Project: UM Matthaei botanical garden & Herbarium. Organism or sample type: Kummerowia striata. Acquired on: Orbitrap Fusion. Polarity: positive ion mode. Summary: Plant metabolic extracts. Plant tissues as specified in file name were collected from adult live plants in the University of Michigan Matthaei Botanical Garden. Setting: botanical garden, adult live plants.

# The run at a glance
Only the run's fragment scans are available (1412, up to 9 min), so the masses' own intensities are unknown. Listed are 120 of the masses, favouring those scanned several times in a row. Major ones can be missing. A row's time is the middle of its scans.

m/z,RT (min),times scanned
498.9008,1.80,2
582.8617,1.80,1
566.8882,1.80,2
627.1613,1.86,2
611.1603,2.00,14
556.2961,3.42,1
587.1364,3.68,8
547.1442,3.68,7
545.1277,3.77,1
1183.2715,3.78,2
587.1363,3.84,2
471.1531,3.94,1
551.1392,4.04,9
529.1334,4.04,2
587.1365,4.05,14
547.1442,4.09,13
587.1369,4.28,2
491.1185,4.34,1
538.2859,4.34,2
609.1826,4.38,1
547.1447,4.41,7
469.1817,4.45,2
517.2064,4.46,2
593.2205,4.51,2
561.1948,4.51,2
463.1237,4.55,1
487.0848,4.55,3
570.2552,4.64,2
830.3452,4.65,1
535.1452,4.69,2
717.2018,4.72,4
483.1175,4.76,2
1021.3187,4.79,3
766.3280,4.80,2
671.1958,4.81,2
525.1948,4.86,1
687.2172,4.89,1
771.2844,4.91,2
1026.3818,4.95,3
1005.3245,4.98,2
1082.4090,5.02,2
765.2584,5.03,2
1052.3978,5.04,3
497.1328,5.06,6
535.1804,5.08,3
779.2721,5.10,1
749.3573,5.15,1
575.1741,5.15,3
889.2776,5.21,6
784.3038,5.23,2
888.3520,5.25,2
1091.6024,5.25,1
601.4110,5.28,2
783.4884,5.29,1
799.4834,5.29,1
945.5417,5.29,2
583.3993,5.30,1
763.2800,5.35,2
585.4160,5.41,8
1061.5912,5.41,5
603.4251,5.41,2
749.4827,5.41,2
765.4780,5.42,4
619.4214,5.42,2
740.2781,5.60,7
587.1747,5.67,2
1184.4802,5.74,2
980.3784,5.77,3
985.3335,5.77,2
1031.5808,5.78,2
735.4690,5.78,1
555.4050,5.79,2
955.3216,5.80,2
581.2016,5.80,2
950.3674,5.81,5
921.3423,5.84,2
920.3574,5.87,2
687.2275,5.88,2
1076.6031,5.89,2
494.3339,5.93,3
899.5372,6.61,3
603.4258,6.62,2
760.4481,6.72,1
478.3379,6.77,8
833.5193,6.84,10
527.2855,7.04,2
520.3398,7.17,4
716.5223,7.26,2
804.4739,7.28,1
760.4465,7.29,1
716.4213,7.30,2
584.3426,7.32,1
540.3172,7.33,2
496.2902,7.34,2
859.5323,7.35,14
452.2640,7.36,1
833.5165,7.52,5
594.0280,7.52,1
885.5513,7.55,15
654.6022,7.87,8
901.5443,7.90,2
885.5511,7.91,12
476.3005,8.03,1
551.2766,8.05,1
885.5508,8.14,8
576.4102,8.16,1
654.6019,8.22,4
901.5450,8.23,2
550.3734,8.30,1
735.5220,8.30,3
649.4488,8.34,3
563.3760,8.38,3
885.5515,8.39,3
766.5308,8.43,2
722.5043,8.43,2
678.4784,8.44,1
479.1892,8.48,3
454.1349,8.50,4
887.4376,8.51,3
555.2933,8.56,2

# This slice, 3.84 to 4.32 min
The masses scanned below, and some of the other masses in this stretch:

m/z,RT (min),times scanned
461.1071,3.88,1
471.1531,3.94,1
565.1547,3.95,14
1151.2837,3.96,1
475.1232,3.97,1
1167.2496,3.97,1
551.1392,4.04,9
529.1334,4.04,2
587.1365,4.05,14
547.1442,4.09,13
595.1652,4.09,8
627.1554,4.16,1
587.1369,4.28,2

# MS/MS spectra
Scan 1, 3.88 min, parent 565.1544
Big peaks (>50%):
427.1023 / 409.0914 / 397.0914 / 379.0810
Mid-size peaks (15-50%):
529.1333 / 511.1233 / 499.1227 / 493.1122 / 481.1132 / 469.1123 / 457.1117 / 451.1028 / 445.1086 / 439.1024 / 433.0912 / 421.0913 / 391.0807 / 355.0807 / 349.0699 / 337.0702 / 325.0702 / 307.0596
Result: Ion formula C26H29O14+; adduct and structure open. Confidence 1.00. Likely class: Flavonoids.
Annotated peaks:
307.0596 C18H11O5+
325.0702 C18H13O6+
337.0702 C19H13O6+
355.0807 C19H15O7+
397.0914 C21H17O8+
421.0913 C23H17O8+
427.1023 C22H19O9+
433.0912 C24H17O8+
439.1024 C23H19O9+
451.1028 C24H19O9+
457.1117 C23H21O10+
469.1123 C24H21O10+
481.1132 C25H21O10+
493.1122 C26H21O10+
499.1227 C25H23O11+
511.1233 C26H23O11+
529.1333 C26H25O12+

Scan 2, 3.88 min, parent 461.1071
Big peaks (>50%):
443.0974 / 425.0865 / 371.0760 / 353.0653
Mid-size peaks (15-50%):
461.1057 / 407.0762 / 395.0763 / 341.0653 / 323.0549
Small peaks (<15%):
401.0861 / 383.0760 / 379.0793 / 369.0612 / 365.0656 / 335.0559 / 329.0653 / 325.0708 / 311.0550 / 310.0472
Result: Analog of 2'-Hydroxygenistein 8-C-glucoside (O=c1c(-c2ccc(O)cc2O)coc2c(C3OC(CO)C(O)C(O)C3O)c(O)cc(O)c12); mass difference +12.0000, +C. (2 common, 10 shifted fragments) So [M+H]+ of C22H20O11. The link is tentative.
Annotated peaks:
311.0550 C17H11O6+
323.0549 C18H11O6+
329.0653 C17H13O7+
341.0653 C18H13O7+
353.0653 C19H13O7+
365.0656 C20H13O7+
371.0760 C19H15O8+
383.0760 C20H15O8+
395.0763 C21H15O8+
407.0762 C22H15O8+
425.0865 C22H17O9+
443.0974 C22H19O10+
461.1057 C22H21O11+ (precursor)

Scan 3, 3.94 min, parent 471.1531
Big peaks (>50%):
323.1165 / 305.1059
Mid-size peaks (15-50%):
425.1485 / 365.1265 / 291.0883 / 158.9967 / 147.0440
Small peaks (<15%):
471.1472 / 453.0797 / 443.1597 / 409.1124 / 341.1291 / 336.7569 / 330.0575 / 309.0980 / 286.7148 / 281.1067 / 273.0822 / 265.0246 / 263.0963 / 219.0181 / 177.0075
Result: Probably not a sample metabolite as such: iron adduct ion, FeC18H31N4O7+. Confidence 0.54.

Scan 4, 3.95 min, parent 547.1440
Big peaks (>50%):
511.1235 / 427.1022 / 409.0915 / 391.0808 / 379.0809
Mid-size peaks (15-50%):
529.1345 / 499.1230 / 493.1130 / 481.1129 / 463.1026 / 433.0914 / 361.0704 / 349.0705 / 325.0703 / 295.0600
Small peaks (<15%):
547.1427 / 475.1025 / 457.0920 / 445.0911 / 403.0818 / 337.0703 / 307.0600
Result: Ion formula C26H27O13+; adduct and structure open. Confidence 1.00. Likely class: Flavonoids.
Annotated peaks:
295.0600 C17H11O5+
307.0600 C18H11O5+
325.0703 C18H13O6+
337.0703 C19H13O6+
349.0705 C20H13O6+
379.0809 C21H15O7+
403.0818 C23H15O7+
409.0915 C22H17O8+
427.1022 C22H19O9+
433.0914 C24H17O8+
445.0911 C25H17O8+
457.0920 C26H17O8+
463.1026 C25H19O9+
475.1025 C26H19O9+
481.1129 C25H21O10+
493.1130 C26H21O10+
499.1230 C25H23O11+
511.1235 C26H23O11+
529.1345 C26H25O12+
547.1427 C26H27O13+ (precursor)

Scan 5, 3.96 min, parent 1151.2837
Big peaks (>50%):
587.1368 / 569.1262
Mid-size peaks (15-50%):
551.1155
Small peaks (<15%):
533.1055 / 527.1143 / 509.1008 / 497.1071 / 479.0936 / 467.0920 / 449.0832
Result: Ion formula C52H56NaO28+; adduct and structure open. Some main peaks are unassigned, so the spectrum may be mixed.

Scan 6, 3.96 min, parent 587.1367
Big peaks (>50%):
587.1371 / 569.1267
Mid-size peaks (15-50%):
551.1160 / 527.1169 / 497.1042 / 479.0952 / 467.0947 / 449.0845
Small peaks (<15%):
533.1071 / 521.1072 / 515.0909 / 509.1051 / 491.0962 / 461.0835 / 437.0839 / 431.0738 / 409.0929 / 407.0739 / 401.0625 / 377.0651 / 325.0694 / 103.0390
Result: [M+Na]+ of C26H28O14. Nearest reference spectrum Schaftoside, O=c1cc(-c2ccc(O)cc2)oc2c(C3OCC(O)C(O)C3O)c(O)c(C3OC(CO)C(O)C(O)C3O)c(O)c12; the fit is partial, so an isomer is as likely. Alternative with the same formula: Isoschaftoside (O=c1cc(-c2ccc(O)cc2)oc2c(C3OC(CO)C(O)C(O)C3O)c(O)c(C3OCC(O)C(O)C3O)c(O)c12). Belongs to Flavonoids.
Annotated peaks:
377.0651 C19H14NaO7+
407.0739 C20H16NaO8+
437.0839 C21H18NaO9+
449.0845 C22H18NaO9+
467.0947 C22H20NaO10+
497.1042 C23H22NaO11+
509.1051 C24H22NaO11+
527.1169 C24H24NaO12+
569.1267 C26H26NaO13+
587.1371 C26H28NaO14+ (precursor)

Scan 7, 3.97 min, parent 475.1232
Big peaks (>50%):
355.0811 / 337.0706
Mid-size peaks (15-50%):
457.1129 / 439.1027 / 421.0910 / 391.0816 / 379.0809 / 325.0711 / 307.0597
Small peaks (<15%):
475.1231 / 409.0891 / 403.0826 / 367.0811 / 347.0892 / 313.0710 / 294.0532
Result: Likely formula C23H22O11 ([M+H]+, ion C23H23O11+). Confidence 0.97.
Annotated peaks:
307.0597 C18H11O5+
313.0710 C17H13O6+
325.0711 C18H13O6+
337.0706 C19H13O6+
355.0811 C19H15O7+
367.0811 C20H15O7+
379.0809 C21H15O7+
391.0816 C22H15O7+
403.0826 C23H15O7+
421.0910 C23H17O8+
439.1027 C23H19O9+
457.1129 C23H21O10+
475.1231 C23H23O11+ (precursor)

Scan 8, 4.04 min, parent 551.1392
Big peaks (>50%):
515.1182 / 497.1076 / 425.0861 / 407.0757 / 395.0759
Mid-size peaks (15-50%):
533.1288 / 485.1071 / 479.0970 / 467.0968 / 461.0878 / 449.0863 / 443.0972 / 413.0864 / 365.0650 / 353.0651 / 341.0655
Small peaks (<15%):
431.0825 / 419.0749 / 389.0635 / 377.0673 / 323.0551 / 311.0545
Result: Likely formula C25H26O14 ([M+H]+, ion C25H27O14+). Confidence 0.99. Likely class: Flavonoids.
Annotated peaks:
311.0545 C17H11O6+
323.0551 C18H11O6+
341.0655 C18H13O7+
353.0651 C19H13O7+
407.0757 C22H15O8+
413.0864 C21H17O9+
419.0749 C23H15O8+
425.0861 C22H17O9+
431.0825 C17H19O13+
443.0972 C22H19O10+
449.0863 C24H17O9+
461.0878 C25H17O9+
467.0968 C24H19O10+
479.0970 C25H19O10+
485.1071 C24H21O11+
497.1076 C25H21O11+
515.1182 C25H23O12+
533.1288 C25H25O13+
Chance of each structure for C25H26O14 [M+H]+:
6,8-Di-C-arabionopyranosylluteolin, O=c1cc(-c2ccc(O)c(O)c2)oc2c(C3OCC(O)C(O)C3O)c(O)c(C3OCC(O)C(O)C3O)c(O)c12, p=0.20
something else, p=0.80

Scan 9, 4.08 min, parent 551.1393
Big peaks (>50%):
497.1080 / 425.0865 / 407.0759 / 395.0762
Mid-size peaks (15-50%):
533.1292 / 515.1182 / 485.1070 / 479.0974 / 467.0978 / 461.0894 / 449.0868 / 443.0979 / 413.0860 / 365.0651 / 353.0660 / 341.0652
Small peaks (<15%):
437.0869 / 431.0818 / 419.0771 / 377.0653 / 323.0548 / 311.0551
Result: Likely formula C25H26O14 ([M+H]+, ion C25H27O14+). Confidence 0.99.
Annotated peaks:
311.0551 C17H11O6+
323.0548 C18H11O6+
341.0652 C18H13O7+
353.0660 C19H13O7+
407.0759 C22H15O8+
413.0860 C21H17O9+
419.0771 C23H15O8+
425.0865 C22H17O9+
431.0818 C17H19O13+
437.0869 C23H17O9+
443.0979 C22H19O10+
449.0868 C24H17O9+
461.0894 C25H17O9+
467.0978 C24H19O10+
479.0974 C25H19O10+
485.1070 C24H21O11+
497.1080 C25H21O11+
515.1182 C25H23O12+
533.1292 C25H25O13+
Chance of each structure for C25H26O14 [M+H]+:
6,8-Di-C-arabionopyranosylluteolin, O=c1cc(-c2ccc(O)c(O)c2)oc2c(C3OCC(O)C(O)C3O)c(O)c(C3OCC(O)C(O)C3O)c(O)c12, p=0.20
something else, p=0.80

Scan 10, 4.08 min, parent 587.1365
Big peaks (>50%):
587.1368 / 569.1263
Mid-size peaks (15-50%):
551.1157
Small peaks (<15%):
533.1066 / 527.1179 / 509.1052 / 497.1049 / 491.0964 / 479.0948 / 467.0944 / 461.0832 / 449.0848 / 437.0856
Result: Tentative: Schaftoside (C26H28O14, [M+Na]+), O=c1cc(-c2ccc(O)cc2)oc2c(C3OCC(O)C(O)C3O)c(O)c(C3OC(CO)C(O)C(O)C3O)c(O)c12, or a close isomer. The spectrum does not separate it from Isoschaftoside (O=c1cc(-c2ccc(O)cc2)oc2c(C3OC(CO)C(O)C(O)C3O)c(O)c(C3OCC(O)C(O)C3O)c(O)c12). Belongs to Phenylpropanoids and polyketides > Flavonoids.
Annotated peaks:
467.0944 C22H20NaO10+
479.0948 C23H20NaO10+
497.1049 C23H22NaO11+
509.1052 C24H22NaO11+
569.1263 C26H26NaO13+
587.1368 C26H28NaO14+ (precursor)

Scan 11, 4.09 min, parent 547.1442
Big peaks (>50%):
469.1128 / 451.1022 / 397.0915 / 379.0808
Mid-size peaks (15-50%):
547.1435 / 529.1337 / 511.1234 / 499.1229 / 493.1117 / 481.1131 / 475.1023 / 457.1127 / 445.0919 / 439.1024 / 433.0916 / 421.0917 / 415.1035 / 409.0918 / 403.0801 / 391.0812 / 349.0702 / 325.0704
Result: Ion formula C26H27O13+; adduct and structure open. Confidence 1.00. Likely class: Flavonoids.
Annotated peaks:
325.0704 C18H13O6+
349.0702 C20H13O6+
379.0808 C21H15O7+
397.0915 C21H17O8+
403.0801 C23H15O7+
409.0918 C22H17O8+
415.1035 C21H19O9+
421.0917 C23H17O8+
433.0916 C24H17O8+
439.1024 C23H19O9+
445.0919 C25H17O8+
451.1022 C24H19O9+
457.1127 C23H21O10+
469.1128 C24H21O10+
475.1023 C26H19O9+
481.1131 C25H21O10+
493.1117 C26H21O10+
499.1229 C25H23O11+
511.1234 C26H23O11+
529.1337 C26H25O12+
547.1435 C26H27O13+ (precursor)

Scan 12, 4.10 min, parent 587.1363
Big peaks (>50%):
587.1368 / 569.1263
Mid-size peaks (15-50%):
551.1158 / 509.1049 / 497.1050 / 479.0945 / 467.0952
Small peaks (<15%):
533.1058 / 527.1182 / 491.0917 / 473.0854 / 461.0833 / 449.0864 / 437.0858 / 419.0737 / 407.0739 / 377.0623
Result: C26H28O14, [M+Na]+: Schaftoside or an isomer (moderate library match). O=c1cc(-c2ccc(O)cc2)oc2c(C3OCC(O)C(O)C3O)c(O)c(C3OC(CO)C(O)C(O)C3O)c(O)c12 Alternative with the same formula: Isoschaftoside (O=c1cc(-c2ccc(O)cc2)oc2c(C3OC(CO)C(O)C(O)C3O)c(O)c(C3OCC(O)C(O)C3O)c(O)c12). Belongs to Flavonoids.
Annotated peaks:
377.0623 C19H14NaO7+
407.0739 C20H16NaO8+
419.0737 C21H16NaO8+
467.0952 C22H20NaO10+
479.0945 C23H20NaO10+
497.1050 C23H22NaO11+
509.1049 C24H22NaO11+
569.1263 C26H26NaO13+
587.1368 C26H28NaO14+ (precursor)

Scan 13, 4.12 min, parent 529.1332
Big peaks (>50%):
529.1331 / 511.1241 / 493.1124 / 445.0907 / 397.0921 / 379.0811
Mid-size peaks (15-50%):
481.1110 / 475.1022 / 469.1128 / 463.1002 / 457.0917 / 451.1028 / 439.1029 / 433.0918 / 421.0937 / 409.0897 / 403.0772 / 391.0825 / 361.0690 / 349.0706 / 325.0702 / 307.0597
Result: Ion formula C26H25O12+; adduct and structure open. Confidence 0.93.
Annotated peaks:
307.0597 C18H11O5+
325.0702 C18H13O6+
349.0706 C20H13O6+
379.0811 C21H15O7+
391.0825 C22H15O7+
397.0921 C21H17O8+
421.0937 C23H17O8+
433.0918 C24H17O8+
439.1029 C23H19O9+
445.0907 C25H17O8+
451.1028 C24H19O9+
457.0917 C26H17O8+
469.1128 C24H21O10+
475.1022 C26H19O9+
481.1110 C25H21O10+
493.1124 C26H21O10+
511.1241 C26H23O11+
529.1331 C26H25O12+ (precursor)

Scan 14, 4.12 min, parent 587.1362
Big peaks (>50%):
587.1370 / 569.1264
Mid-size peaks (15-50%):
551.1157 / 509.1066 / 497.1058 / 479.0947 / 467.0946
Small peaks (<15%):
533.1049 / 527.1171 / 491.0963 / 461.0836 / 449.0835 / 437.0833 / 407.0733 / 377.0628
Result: [M+Na]+ of C26H28O14. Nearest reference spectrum Schaftoside, O=c1cc(-c2ccc(O)cc2)oc2c(C3OCC(O)C(O)C3O)c(O)c(C3OC(CO)C(O)C(O)C3O)c(O)c12; the fit is partial, so an isomer is as likely. The spectrum does not separate it from Isoschaftoside (O=c1cc(-c2ccc(O)cc2)oc2c(C3OC(CO)C(O)C(O)C3O)c(O)c(C3OCC(O)C(O)C3O)c(O)c12).
Annotated peaks:
377.0628 C19H14NaO7+
407.0733 C20H16NaO8+
437.0833 C21H18NaO9+
449.0835 C22H18NaO9+
467.0946 C22H20NaO10+
479.0947 C23H20NaO10+
527.1171 C24H24NaO12+
569.1264 C26H26NaO13+
587.1370 C26H28NaO14+ (precursor)

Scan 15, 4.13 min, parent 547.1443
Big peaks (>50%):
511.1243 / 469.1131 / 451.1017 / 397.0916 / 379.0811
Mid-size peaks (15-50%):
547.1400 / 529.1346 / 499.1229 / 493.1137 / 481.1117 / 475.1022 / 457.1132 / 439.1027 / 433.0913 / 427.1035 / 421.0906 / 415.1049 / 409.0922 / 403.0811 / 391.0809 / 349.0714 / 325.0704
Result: Ion formula C26H27O13+; adduct and structure open. Confidence 1.00. Likely class: Flavonoids.
Annotated peaks:
325.0704 C18H13O6+
349.0714 C20H13O6+
379.0811 C21H15O7+
397.0916 C21H17O8+
403.0811 C23H15O7+
409.0922 C22H17O8+
415.1049 C21H19O9+
421.0906 C23H17O8+
427.1035 C22H19O9+
433.0913 C24H17O8+
439.1027 C23H19O9+
451.1017 C24H19O9+
457.1132 C23H21O10+
469.1131 C24H21O10+
475.1022 C26H19O9+
481.1117 C25H21O10+
493.1137 C26H21O10+
499.1229 C25H23O11+
511.1243 C26H23O11+
529.1346 C26H25O12+
547.1400 C26H27O13+ (precursor)

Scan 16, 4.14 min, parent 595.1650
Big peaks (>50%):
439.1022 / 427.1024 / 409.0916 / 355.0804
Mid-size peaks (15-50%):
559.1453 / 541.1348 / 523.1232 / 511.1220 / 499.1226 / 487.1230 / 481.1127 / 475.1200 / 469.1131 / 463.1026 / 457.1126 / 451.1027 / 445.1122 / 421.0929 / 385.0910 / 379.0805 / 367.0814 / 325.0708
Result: Ion formula C27H31O15+; adduct and structure open. Confidence 1.00.
Annotated peaks:
325.0708 C18H13O6+
355.0804 C19H15O7+
367.0814 C20H15O7+
385.0910 C20H17O8+
427.1024 C22H19O9+
445.1122 C22H21O10+
451.1027 C24H19O9+
457.1126 C23H21O10+
463.1026 C25H19O9+
469.1131 C24H21O10+
481.1127 C25H21O10+
487.1230 C24H23O11+
499.1226 C25H23O11+
511.1220 C26H23O11+
523.1232 C27H23O11+
541.1348 C27H25O12+
559.1453 C27H27O13+

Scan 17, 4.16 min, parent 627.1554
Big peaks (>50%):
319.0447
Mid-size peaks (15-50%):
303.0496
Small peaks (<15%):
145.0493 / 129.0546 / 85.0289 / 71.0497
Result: Ion formula C27H31O17+; adduct and structure open. Confidence 1.00. Likely class: Flavonoids.
Annotated peaks:
71.0497 C4H7O+
85.0289 C4H5O2+
129.0546 C6H9O3+
303.0496 C15H11O7+
319.0447 C15H11O8+

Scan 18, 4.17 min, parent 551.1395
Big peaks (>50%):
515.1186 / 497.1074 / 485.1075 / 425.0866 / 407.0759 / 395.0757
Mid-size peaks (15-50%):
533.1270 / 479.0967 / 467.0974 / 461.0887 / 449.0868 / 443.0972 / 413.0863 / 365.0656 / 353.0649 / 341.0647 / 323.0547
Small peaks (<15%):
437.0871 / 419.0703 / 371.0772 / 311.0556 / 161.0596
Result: Likely formula C25H26O14 ([M+H]+, ion C25H27O14+). Confidence 0.99. Likely class: Flavonoids.
Annotated peaks:
161.0596 C10H9O2+
311.0556 C17H11O6+
323.0547 C18H11O6+
341.0647 C18H13O7+
353.0649 C19H13O7+
371.0772 C19H15O8+
407.0759 C22H15O8+
413.0863 C21H17O9+
425.0866 C22H17O9+
437.0871 C23H17O9+
443.0972 C22H19O10+
449.0868 C24H17O9+
461.0887 C25H17O9+
467.0974 C24H19O10+
479.0967 C25H19O10+
485.1075 C24H21O11+
497.1074 C25H21O11+
515.1186 C25H23O12+
533.1270 C25H25O13+
Chance of each structure for C25H26O14 [M+H]+:
6,8-Di-C-arabionopyranosylluteolin, O=c1cc(-c2ccc(O)c(O)c2)oc2c(C3OCC(O)C(O)C3O)c(O)c(C3OCC(O)C(O)C3O)c(O)c12, p=0.20
something else, p=0.80

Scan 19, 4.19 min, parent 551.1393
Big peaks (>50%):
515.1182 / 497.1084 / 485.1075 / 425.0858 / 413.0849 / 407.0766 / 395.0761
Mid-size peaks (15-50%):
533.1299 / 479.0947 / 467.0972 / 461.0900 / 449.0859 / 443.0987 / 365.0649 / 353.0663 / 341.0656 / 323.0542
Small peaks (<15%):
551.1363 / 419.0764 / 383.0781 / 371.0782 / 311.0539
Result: Likely formula C25H26O14 ([M+H]+, ion C25H27O14+). Confidence 0.99.
Annotated peaks:
311.0539 C17H11O6+
323.0542 C18H11O6+
341.0656 C18H13O7+
353.0663 C19H13O7+
371.0782 C19H15O8+
383.0781 C20H15O8+
407.0766 C22H15O8+
419.0764 C23H15O8+
425.0858 C22H17O9+
443.0987 C22H19O10+
449.0859 C24H17O9+
467.0972 C24H19O10+
485.1075 C24H21O11+
497.1084 C25H21O11+
515.1182 C25H23O12+
533.1299 C25H25O13+
551.1363 C25H27O14+ (precursor)
Chance of each structure for C25H26O14 [M+H]+:
6,8-Di-C-arabionopyranosylluteolin, O=c1cc(-c2ccc(O)c(O)c2)oc2c(C3OCC(O)C(O)C3O)c(O)c(C3OCC(O)C(O)C3O)c(O)c12, p=0.20
something else, p=0.80

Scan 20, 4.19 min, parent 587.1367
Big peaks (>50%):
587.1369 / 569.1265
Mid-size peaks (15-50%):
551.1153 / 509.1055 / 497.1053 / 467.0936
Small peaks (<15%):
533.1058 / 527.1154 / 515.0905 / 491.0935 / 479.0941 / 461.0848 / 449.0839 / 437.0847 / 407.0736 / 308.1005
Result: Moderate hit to Schaftoside, O=c1cc(-c2ccc(O)cc2)oc2c(C3OCC(O)C(O)C3O)c(O)c(C3OC(CO)C(O)C(O)C3O)c(O)c12; C26H28O14 as [M+Na]+. The formula is firmer than the structure. Ambiguous: Isoschaftoside (O=c1cc(-c2ccc(O)cc2)oc2c(C3OC(CO)C(O)C(O)C3O)c(O)c(C3OCC(O)C(O)C3O)c(O)c12) fits too. (Phenylpropanoids and polyketides / Flavonoids).
Annotated peaks:
407.0736 C20H16NaO8+
437.0847 C21H18NaO9+
449.0839 C22H18NaO9+
467.0936 C22H20NaO10+
479.0941 C23H20NaO10+
497.1053 C23H22NaO11+
509.1055 C24H22NaO11+
527.1154 C24H24NaO12+
569.1265 C26H26NaO13+
587.1369 C26H28NaO14+ (precursor)

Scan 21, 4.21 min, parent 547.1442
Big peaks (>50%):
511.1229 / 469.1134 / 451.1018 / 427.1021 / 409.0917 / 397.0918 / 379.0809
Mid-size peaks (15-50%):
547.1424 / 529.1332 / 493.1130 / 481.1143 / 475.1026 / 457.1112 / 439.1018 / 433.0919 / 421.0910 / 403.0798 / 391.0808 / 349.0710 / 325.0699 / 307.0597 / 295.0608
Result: Ion formula C26H27O13+; adduct and structure open. Confidence 1.00. Likely class: Flavonoids.
Annotated peaks:
295.0608 C17H11O5+
307.0597 C18H11O5+
325.0699 C18H13O6+
349.0710 C20H13O6+
379.0809 C21H15O7+
397.0918 C21H17O8+
403.0798 C23H15O7+
409.0917 C22H17O8+
421.0910 C23H17O8+
427.1021 C22H19O9+
433.0919 C24H17O8+
439.1018 C23H19O9+
451.1018 C24H19O9+
457.1112 C23H21O10+
469.1134 C24H21O10+
475.1026 C26H19O9+
481.1143 C25H21O10+
493.1130 C26H21O10+
511.1229 C26H23O11+
529.1332 C26H25O12+
547.1424 C26H27O13+ (precursor)

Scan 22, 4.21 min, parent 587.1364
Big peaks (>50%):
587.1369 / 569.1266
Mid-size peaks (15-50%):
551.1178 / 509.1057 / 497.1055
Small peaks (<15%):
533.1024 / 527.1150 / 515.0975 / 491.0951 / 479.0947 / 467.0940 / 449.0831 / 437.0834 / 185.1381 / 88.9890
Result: C26H28O14, [M+Na]+: Schaftoside or an isomer (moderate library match). O=c1cc(-c2ccc(O)cc2)oc2c(C3OCC(O)C(O)C3O)c(O)c(C3OC(CO)C(O)C(O)C3O)c(O)c12 Ambiguous: Isoschaftoside (O=c1cc(-c2ccc(O)cc2)oc2c(C3OC(CO)C(O)C(O)C3O)c(O)c(C3OCC(O)C(O)C3O)c(O)c12) fits too.
Annotated peaks:
437.0834 C21H18NaO9+
449.0831 C22H18NaO9+
467.0940 C22H20NaO10+
479.0947 C23H20NaO10+
497.1055 C23H22NaO11+
527.1150 C24H24NaO12+
569.1266 C26H26NaO13+
587.1369 C26H28NaO14+ (precursor)

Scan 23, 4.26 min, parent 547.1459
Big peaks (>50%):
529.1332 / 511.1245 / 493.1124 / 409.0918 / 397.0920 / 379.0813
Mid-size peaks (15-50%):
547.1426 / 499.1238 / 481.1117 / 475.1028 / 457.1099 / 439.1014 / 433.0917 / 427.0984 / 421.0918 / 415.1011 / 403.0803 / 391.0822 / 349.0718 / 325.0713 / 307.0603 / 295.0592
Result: Ion formula C26H27O13+; adduct and structure open. Confidence 1.00. Likely class: Flavonoids.
Annotated peaks:
295.0592 C17H11O5+
307.0603 C18H11O5+
325.0713 C18H13O6+
349.0718 C20H13O6+
379.0813 C21H15O7+
397.0920 C21H17O8+
403.0803 C23H15O7+
409.0918 C22H17O8+
415.1011 C21H19O9+
421.0918 C23H17O8+
433.0917 C24H17O8+
439.1014 C23H19O9+
475.1028 C26H19O9+
481.1117 C25H21O10+
493.1124 C26H21O10+
499.1238 C25H23O11+
511.1245 C26H23O11+
529.1332 C26H25O12+
547.1426 C26H27O13+ (precursor)

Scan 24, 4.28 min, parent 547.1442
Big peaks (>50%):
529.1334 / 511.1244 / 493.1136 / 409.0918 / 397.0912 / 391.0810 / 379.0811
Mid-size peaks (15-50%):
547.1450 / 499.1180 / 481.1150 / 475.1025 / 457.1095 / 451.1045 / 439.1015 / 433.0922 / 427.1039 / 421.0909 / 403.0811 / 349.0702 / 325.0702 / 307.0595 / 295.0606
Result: Ion formula C26H27O13+; adduct and structure open. Confidence 1.00. Likely class: Flavonoids.
Annotated peaks:
295.0606 C17H11O5+
307.0595 C18H11O5+
325.0702 C18H13O6+
349.0702 C20H13O6+
379.0811 C21H15O7+
397.0912 C21H17O8+
403.0811 C23H15O7+
409.0918 C22H17O8+
421.0909 C23H17O8+
427.1039 C22H19O9+
433.0922 C24H17O8+
439.1015 C23H19O9+
451.1045 C24H19O9+
475.1025 C26H19O9+
481.1150 C25H21O10+
493.1136 C26H21O10+
511.1244 C26H23O11+
529.1334 C26H25O12+
547.1450 C26H27O13+ (precursor)

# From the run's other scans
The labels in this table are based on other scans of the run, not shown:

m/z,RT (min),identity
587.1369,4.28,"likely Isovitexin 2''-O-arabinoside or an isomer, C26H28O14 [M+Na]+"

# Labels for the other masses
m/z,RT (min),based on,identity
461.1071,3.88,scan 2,probably C22H20O11 [M+H]+
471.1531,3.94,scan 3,probably an iron adduct ion
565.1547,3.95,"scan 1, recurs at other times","C26H29O14+ (perhaps background, or a peak's tail)"
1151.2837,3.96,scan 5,probably C52H56NaO28+ (the spectrum may be mixed)
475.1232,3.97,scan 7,probably C23H22O11 [M+H]+
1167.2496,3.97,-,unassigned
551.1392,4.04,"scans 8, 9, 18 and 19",probably C25H26O14 [M+H]+
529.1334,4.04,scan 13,C26H25O12+
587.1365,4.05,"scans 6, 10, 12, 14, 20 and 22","tentatively Schaftoside or an isomer, C26H28O14 [M+Na]+"
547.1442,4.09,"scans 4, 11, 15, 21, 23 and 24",C26H27O13+
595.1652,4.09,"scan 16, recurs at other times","C27H31O15+ (perhaps background, or a peak's tail)"
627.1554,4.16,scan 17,C27H31O17+